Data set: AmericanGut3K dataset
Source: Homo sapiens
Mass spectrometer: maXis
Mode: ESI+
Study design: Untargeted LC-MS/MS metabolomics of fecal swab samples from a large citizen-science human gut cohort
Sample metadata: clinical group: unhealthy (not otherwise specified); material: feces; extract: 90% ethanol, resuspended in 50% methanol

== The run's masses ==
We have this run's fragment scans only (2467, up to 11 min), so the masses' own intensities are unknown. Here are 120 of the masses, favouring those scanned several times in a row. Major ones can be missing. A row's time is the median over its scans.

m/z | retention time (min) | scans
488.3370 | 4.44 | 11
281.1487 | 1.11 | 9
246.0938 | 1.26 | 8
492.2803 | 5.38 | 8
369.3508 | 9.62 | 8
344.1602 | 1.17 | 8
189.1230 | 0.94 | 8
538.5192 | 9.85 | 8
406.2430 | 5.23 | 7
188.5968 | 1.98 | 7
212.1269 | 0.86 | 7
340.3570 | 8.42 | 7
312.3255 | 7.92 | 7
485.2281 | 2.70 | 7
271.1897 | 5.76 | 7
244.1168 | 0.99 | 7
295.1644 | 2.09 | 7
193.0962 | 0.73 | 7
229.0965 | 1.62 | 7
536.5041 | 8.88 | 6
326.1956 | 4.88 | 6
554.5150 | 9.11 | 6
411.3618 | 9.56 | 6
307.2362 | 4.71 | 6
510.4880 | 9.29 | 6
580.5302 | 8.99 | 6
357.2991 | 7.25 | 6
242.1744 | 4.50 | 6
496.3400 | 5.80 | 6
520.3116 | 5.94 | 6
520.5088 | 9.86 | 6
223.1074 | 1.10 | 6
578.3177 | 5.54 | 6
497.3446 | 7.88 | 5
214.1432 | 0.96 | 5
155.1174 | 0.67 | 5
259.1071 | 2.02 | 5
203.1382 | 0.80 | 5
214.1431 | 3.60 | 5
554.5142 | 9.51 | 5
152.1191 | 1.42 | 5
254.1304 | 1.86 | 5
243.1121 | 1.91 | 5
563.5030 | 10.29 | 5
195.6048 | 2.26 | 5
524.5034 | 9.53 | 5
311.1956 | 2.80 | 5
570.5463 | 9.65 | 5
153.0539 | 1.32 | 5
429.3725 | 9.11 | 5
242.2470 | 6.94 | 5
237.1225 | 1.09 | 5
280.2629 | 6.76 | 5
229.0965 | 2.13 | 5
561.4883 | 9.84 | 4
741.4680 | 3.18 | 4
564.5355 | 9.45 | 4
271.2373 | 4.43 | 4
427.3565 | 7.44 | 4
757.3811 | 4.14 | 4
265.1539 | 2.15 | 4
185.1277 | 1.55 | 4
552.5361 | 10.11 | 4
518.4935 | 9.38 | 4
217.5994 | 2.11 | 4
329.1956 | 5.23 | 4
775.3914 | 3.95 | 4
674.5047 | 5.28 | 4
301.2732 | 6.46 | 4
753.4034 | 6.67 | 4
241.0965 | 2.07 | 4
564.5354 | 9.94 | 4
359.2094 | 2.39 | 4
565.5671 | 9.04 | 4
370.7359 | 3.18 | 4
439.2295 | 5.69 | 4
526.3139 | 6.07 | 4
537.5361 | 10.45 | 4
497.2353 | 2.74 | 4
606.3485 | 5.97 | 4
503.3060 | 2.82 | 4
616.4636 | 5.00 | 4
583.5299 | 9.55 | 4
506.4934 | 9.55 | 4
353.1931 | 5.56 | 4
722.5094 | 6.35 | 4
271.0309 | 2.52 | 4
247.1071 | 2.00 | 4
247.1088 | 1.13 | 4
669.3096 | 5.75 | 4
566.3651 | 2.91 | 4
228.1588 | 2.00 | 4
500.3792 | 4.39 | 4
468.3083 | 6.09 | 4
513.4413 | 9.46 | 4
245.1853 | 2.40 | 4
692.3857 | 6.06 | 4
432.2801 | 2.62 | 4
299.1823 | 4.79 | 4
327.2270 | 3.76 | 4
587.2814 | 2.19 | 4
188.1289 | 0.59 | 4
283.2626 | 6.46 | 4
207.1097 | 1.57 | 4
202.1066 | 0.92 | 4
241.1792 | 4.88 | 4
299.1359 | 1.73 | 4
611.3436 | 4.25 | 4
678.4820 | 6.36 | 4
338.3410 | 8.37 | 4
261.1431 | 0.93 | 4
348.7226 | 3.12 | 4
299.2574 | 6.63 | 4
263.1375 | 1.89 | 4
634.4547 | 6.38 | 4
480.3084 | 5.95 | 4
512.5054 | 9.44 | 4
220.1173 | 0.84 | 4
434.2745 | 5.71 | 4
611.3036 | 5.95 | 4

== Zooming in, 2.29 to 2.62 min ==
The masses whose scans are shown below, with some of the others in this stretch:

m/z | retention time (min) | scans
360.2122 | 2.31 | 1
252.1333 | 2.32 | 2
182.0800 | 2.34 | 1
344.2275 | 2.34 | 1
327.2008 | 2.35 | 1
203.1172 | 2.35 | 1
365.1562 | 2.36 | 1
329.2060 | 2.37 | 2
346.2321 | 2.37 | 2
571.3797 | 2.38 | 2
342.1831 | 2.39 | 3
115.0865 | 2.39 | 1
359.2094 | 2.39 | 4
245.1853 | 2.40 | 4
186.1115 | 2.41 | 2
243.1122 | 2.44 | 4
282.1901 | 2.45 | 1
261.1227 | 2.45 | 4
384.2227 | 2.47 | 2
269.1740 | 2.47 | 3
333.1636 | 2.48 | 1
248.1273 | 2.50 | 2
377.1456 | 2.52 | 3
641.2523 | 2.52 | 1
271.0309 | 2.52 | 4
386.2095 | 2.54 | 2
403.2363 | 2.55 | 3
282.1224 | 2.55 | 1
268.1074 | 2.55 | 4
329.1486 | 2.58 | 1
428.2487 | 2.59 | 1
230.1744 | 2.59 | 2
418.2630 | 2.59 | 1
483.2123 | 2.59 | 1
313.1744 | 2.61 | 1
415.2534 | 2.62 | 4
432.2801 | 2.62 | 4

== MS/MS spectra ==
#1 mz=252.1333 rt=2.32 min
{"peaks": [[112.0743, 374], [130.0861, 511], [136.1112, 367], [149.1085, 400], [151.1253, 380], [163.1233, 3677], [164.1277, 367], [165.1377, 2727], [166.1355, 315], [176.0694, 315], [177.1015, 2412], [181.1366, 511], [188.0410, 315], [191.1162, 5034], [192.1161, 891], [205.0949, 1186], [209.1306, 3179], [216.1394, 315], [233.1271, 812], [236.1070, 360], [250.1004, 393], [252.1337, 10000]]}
Precursor loses C2H5NO2 to 177.1015. Small ions: 165.1377 C10H17N2+, 136.1112 C9H14N+, 130.0861 C6H12NO2+.

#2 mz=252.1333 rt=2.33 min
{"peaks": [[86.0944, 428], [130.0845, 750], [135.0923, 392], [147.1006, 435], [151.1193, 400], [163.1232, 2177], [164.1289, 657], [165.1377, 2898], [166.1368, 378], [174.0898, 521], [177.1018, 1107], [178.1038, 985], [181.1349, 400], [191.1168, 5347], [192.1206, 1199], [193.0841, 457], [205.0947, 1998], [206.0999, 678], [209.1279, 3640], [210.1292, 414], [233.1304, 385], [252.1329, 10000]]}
Best ion formula, uncertain: C12H18N3O3+. Another ion of the same compound would help confirm this.
Fragment ions:
  147.1006 C7H15O3+ loss of C5H3N3
  163.1232 C10H15N2+ loss of C2H3NO3
  165.1377 C10H17N2+ loss of C2HNO3
  174.0898 C11H12NO+ loss of CH6N2O2
  177.1018 C10H13N2O+ loss of C2H5NO2
  191.1168 C11H15N2O+ loss of CH3NO2
  209.1279 C11H17N2O2+ loss of HNCO
  252.1329 C12H18N3O3+ precursor

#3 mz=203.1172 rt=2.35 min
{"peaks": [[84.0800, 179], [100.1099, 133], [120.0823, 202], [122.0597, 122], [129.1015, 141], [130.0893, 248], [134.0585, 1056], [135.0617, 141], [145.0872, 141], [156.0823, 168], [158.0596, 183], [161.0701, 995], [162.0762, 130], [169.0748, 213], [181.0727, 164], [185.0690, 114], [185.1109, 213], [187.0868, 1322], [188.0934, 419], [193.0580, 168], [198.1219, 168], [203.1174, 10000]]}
Ion formula C12H15N2O+; adduct and structure open.
Fragment ions:
  84.0800 C5H10N+ loss of C7H5NO
  122.0597 C7H8NO+ loss of C5H7N
  145.0872 C10H11N+•
  158.0596 C10H8NO+ loss of C2H7N
  161.0701 C9H9N2O+ loss of C3H6
  169.0748 C11H9N2+
  187.0868 C11H11N2O+ loss of CH4
  188.0934 C11H12N2O+•
  203.1174 C12H15N2O+ precursor

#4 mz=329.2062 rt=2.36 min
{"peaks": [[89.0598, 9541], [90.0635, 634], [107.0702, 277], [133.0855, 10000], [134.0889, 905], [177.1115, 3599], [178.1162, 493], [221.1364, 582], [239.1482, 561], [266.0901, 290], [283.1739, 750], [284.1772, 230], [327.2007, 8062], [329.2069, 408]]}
Small ions: 133.0855 C6H13O3+, 89.0598 C4H9O2+.

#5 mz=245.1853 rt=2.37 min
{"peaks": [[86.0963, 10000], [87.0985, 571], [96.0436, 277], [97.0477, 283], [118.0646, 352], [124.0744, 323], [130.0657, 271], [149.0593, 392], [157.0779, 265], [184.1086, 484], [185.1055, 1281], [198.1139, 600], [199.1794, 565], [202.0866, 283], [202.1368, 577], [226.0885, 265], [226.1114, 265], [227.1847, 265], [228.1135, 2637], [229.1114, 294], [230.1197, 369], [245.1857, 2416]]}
Ion C12H25N2O3+, likely [M+H]+ of C12H24N2O3; structure open. Class: Carboxylic acids and derivatives.
Ranked candidates for C12H24N2O3 [M+H]+:
  Leucylleucine, CC(C)CC(N)C(=O)NC(CC(C)C)C(=O)O: 0.11
  H-Leu-Ile-OH, CCC(C)C(NC(=O)C(N)CC(C)C)C(=O)O: 0.08
  H-Ile-Leu-OH, CCC(C)C(N)C(=O)NC(CC(C)C)C(=O)O: 0.04
  Isoleucylisoleucine, CCC(C)C(N)C(=O)NC(C(=O)O)C(C)CC: 0.03
  other: 0.74
Fragment ions:
  86.0963 C5H12N+ loss of C7H13NO3
  199.1794 C11H23N2O+ loss of CH2O2
  245.1857 C12H25N2O3+ precursor

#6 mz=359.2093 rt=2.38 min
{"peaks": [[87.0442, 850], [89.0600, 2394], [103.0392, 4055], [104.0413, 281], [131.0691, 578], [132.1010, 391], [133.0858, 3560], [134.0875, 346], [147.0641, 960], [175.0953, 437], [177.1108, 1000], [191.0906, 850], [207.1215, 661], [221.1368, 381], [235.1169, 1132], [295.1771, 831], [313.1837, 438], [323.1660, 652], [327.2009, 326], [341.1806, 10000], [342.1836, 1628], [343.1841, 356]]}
Reads as magnesium adduct ion (MgC17H35O4S+).

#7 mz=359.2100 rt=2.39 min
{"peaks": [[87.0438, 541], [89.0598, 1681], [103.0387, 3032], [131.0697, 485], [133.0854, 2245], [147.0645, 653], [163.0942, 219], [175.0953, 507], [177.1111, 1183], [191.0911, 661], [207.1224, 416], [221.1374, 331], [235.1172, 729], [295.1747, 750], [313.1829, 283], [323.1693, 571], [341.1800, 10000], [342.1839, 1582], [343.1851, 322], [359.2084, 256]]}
Reads as magnesium adduct ion (MgC17H35O4S+).

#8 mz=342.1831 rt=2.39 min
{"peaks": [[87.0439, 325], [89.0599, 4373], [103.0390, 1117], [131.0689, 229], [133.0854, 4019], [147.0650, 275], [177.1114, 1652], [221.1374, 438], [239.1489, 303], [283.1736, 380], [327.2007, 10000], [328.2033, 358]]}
Reads as magnesium adduct ion (MgC18H28N3S+).

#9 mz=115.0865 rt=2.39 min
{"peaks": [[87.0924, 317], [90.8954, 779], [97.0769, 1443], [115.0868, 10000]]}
Ion C5H11N2O+, likely [M+H]+ of C5H10N2O; structure open.

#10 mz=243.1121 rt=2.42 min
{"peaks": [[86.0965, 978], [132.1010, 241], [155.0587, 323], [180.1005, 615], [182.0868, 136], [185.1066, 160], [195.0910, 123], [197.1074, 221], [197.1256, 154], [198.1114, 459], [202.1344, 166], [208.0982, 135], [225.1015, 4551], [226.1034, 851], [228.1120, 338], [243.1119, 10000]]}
Best ion formula, uncertain: C14H15N2O2+.
Fragment ions:
  197.1074 C13H13N2+ loss of CH2O2
  225.1015 C14H13N2O+ loss of H2O
  243.1119 C14H15N2O2+ precursor

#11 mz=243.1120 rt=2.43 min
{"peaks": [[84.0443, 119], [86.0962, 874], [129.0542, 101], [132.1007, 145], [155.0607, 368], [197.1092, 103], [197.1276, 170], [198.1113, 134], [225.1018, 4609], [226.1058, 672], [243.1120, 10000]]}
Best ion formula, uncertain: C14H15N2O2+.
Fragment ions:
  155.0607 C10H7N2+ loss of C4H8O2
  225.1018 C14H13N2O+ loss of H2O
  243.1120 C14H15N2O2+ precursor

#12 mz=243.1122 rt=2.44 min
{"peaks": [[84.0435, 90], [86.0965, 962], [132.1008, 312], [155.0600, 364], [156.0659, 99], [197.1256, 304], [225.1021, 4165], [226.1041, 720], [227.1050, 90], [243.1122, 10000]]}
Best ion formula, uncertain: C14H15N2O2+.
Fragment ions:
  155.0600 C10H7N2+ loss of C4H8O2
  225.1021 C14H13N2O+ loss of H2O
  243.1122 C14H15N2O2+ precursor

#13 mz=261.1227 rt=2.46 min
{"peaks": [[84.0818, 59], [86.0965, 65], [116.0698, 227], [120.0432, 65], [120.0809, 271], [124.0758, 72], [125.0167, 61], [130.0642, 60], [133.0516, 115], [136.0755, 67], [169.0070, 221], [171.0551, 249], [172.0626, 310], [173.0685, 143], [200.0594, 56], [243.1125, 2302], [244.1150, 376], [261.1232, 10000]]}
Ion C14H17N2O3+, likely [M+H]+ of C14H16N2O3; structure open.
Ranked candidates for C14H16N2O3 [M+H]+:
  cyclo(tyrosyl-prolyl), O=C1NC(Cc2ccc(O)cc2)C(=O)N2CCCC12: 0.07
  cyclo(Phe-4-Hyp), O=C1C(Cc2ccccc2)N=C(O)C2CC(O)CN12: 0.04
  other: 0.89
Fragment ions:
  116.0698 C5H10NO2+ loss of C9H7NO
  120.0809 C8H10N+ loss of C6H7NO3
  171.0551 C10H7N2O+ loss of C4H10O2
  172.0626 C10H8N2O+•
  243.1125 C14H15N2O2+ loss of H2O
  261.1232 C14H17N2O3+ precursor

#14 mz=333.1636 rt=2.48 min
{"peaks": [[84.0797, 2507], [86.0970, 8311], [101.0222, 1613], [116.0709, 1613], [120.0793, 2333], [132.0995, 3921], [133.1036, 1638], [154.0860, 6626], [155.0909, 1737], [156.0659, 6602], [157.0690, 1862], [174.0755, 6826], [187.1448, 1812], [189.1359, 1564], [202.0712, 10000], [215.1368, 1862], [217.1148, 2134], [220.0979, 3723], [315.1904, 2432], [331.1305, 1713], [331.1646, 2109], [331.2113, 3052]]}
Small ions: 154.0860 C8H12NO2+, 116.0709 C5H10NO2+, 101.0222 C4H5O3+, 84.0797 C5H10N+.

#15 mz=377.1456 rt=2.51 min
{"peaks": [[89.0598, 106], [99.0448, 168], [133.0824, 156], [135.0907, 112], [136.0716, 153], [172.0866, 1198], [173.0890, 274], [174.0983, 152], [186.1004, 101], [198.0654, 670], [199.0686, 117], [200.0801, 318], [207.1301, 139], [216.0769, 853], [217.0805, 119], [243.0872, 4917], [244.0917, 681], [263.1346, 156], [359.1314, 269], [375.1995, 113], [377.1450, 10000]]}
C17H20N4O6, [M+H]+: Riboflavin or an isomer (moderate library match). Cc1cc2nc3c(O)nc(=O)nc-3n(CC(O)C(O)C(O)CO)c2cc1C. Class: Pteridines and derivatives.
Fragment ions:
  172.0866 C10H10N3+
  198.0654 C11H8N3O+ loss of C6H13NO5
  216.0769 C11H10N3O2+ loss of C6H11NO4
  243.0872 C12H11N4O2+ loss of C5H10O4
  377.1450 C17H21N4O6+ precursor

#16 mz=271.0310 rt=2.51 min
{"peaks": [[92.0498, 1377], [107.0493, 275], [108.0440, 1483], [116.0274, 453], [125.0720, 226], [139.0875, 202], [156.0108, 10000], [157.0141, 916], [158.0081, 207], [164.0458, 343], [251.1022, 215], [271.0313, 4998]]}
[M+H]+, C9H10N4O2S2, Cc1nnc(NS(=O)(=O)c2ccc(N)cc2)s1, sulfamethizole [level 2]. Belongs to Benzenoids > Benzene and substituted derivatives.
Fragment ions:
  92.0498 C6H6N+ loss of C3H5N3O2S2
  108.0440 C6H6NO+ loss of C3H5N3OS2
  116.0274 C3H6N3S+ loss of C6H5NO2S
  156.0108 C6H6NO2S+ loss of C3H5N3S
  158.0081 C6H8NS2+ loss of C3H3N3O2
  271.0313 C9H11N4O2S2+ precursor

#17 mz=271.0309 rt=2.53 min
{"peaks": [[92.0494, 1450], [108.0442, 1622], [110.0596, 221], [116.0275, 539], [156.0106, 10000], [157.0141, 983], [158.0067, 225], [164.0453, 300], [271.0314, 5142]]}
Level 2: sulfamethizole | C9H10N4O2S2 | [M+H]+ | O=S(=O)(Nc1nnc(C)s1)c1ccc(N)cc1 Regioisomers cannot be ruled out by MS2. (Benzenoids / Benzene and substituted derivatives).
Fragment ions:
  92.0494 C6H6N+ loss of C3H5N3O2S2
  108.0442 C6H6NO+ loss of C3H5N3OS2
  116.0275 C3H6N3S+ loss of C6H5NO2S
  156.0106 C6H6NO2S+ loss of C3H5N3S
  271.0314 C9H11N4O2S2+ precursor

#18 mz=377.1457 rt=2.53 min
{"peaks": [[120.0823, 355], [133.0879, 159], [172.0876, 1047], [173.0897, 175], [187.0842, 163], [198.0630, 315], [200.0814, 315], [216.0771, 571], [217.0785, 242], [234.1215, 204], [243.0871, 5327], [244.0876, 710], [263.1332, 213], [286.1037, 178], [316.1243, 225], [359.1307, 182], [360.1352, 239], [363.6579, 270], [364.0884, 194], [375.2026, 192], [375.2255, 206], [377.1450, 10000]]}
Riboflavin, Cc1cc2nc3c(=O)[nH]c(=O)nc-3n(CC(O)C(O)C(O)CO)c2cc1C; C17H20N4O6, [M+H]+. No standard was run. Class: Pteridines and derivatives.
Ranked candidates for C17H20N4O6 [M+H]+:
  Riboflavin, Cc1cc2nc3c(=O)[nH]c(=O)nc-3n(CC(O)C(O)C(O)CO)c2cc1C: 0.90
  other: 0.10
Fragment ions:
  172.0876 C12H12O+•
  200.0814 C11H10N3O+ loss of C6H11NO5
  243.0871 C12H11N4O2+ loss of C5H10O4
  377.1450 C17H21N4O6+ precursor

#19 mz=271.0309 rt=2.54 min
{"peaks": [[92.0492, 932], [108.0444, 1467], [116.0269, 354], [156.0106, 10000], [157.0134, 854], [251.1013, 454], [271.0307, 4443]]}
[M+H]+ of sulfamethizole (C9H10N4O2S2); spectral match. Cc1nnc(NS(=O)(=O)c2ccc(N)cc2)s1. Belongs to Benzenoids / Benzene and substituted derivatives.
Fragment ions:
  92.0492 C6H6N+ loss of C3H5N3O2S2
  108.0444 C6H6NO+ loss of C3H5N3OS2
  116.0269 C3H6N3S+ loss of C6H5NO2S
  156.0106 C6H6NO2S+ loss of C3H5N3S
  271.0307 C9H11N4O2S2+ precursor

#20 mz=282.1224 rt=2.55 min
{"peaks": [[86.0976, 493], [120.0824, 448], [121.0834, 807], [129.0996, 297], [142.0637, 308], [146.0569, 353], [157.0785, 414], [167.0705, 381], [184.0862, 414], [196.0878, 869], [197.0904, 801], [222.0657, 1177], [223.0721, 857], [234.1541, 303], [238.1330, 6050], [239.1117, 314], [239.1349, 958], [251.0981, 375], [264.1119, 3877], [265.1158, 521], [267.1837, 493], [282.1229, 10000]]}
Precursor loses H2O to 264.1119, CO2 to 238.1330. Formula candidates: C16H16N3O2+ 0.45.

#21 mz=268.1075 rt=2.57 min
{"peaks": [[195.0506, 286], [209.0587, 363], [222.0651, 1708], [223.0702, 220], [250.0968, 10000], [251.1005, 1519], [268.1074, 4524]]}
Ion C15H14N3O2+, likely [M+H]+ of C15H13N3O2; structure open.
Fragment ions:
  222.0651 C13H8N3O+ loss of C2H6O
  250.0968 C15H12N3O+ loss of H2O
  268.1074 C15H14N3O2+ precursor

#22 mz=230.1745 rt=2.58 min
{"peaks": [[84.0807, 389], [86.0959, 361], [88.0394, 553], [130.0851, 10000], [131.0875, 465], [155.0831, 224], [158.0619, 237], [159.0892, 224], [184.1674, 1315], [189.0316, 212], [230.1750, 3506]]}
Ion C12H24NO3+, likely [M+H]+ of C12H23NO3; structure open. Class: Carboxylic acids and derivatives.
Fragment ions:
  88.0394 C3H6NO2+ loss of C9H18O
  130.0851 C6H12NO2+ loss of C6H12O
  230.1750 C12H24NO3+ precursor

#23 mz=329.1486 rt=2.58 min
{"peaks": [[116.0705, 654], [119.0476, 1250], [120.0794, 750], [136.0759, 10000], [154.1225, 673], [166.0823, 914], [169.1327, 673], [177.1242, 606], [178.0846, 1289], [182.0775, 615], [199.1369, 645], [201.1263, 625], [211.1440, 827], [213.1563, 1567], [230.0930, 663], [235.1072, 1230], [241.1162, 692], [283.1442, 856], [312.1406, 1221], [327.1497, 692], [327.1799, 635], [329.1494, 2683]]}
Ion C18H21N2O4+, likely [M+H]+ of C18H20N2O4; structure open.
Fragment ions:
  116.0705 C5H10NO2+
  136.0759 C8H10NO+ loss of C10H11NO3
  154.1225 C9H16NO+ loss of C9H5NO3
  201.1263 C14H17O+ loss of C4H4N2O3
  235.1072 C12H15N2O3+ loss of C6H6O
  283.1442 C17H19N2O2+ loss of CH2O2
  329.1494 C18H21N2O4+ precursor

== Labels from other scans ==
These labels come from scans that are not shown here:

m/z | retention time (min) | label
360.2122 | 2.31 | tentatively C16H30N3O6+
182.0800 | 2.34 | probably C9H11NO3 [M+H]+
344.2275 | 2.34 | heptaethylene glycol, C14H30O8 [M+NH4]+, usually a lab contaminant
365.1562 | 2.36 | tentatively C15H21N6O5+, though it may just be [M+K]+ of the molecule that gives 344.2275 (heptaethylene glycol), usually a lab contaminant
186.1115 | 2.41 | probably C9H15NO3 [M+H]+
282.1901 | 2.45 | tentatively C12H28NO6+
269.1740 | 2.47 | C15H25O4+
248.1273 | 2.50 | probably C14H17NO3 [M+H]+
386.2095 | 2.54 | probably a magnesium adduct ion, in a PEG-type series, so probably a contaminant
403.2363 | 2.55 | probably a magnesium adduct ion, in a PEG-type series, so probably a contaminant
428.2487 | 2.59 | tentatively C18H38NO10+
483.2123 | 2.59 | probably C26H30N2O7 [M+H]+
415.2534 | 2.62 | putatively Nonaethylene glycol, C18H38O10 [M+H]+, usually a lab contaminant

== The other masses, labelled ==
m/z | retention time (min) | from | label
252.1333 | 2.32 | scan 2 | tentatively C12H18N3O3+
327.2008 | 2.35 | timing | probably [M+H]+ of the molecule that gives 344.2275 (heptaethylene glycol), usually a lab contaminant
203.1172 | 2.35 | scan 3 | C12H15N2O+
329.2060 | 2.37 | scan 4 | unassigned
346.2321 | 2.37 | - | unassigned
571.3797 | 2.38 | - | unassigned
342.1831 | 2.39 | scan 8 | probably a magnesium adduct ion, in a PEG-type series, so probably a contaminant
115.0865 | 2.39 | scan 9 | probably C5H10N2O [M+H]+
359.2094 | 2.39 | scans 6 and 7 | probably a magnesium adduct ion, in a PEG-type series, so probably a contaminant
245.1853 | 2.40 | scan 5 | probably C12H24N2O3 [M+H]+
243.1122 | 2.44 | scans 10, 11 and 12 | tentatively C14H15N2O2+
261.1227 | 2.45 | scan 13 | probably C14H16N2O3 [M+H]+
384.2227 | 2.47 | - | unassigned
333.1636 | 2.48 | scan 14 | unassigned
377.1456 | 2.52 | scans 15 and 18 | Riboflavin, C17H20N4O6 [M+H]+
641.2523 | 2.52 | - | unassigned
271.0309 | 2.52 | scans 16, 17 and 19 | putatively sulfamethizole, C9H10N4O2S2 [M+H]+, often an added standard
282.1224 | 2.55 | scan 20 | unassigned
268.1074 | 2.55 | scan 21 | probably C15H13N3O2 [M+H]+
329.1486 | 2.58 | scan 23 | probably C18H20N2O4 [M+H]+
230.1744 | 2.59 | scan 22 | probably C12H23NO3 [M+H]+
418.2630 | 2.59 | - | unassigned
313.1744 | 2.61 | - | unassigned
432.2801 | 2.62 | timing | probably [M+NH4]+ of the molecule that gives 415.2534 (putatively Nonaethylene glycol), usually a lab contaminant

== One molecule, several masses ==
- At 2.34 min, 2 masses probably come from one molecule, heptaethylene glycol (C14H30O8), usually a lab contaminant: 344.2275 [M+NH4]+ and 327.2008 [M+H]+.
- At 2.62 min, 2 masses probably come from one molecule, putatively Nonaethylene glycol (C18H38O10), usually a lab contaminant: 415.2534 [M+H]+ and 432.2801 [M+NH4]+.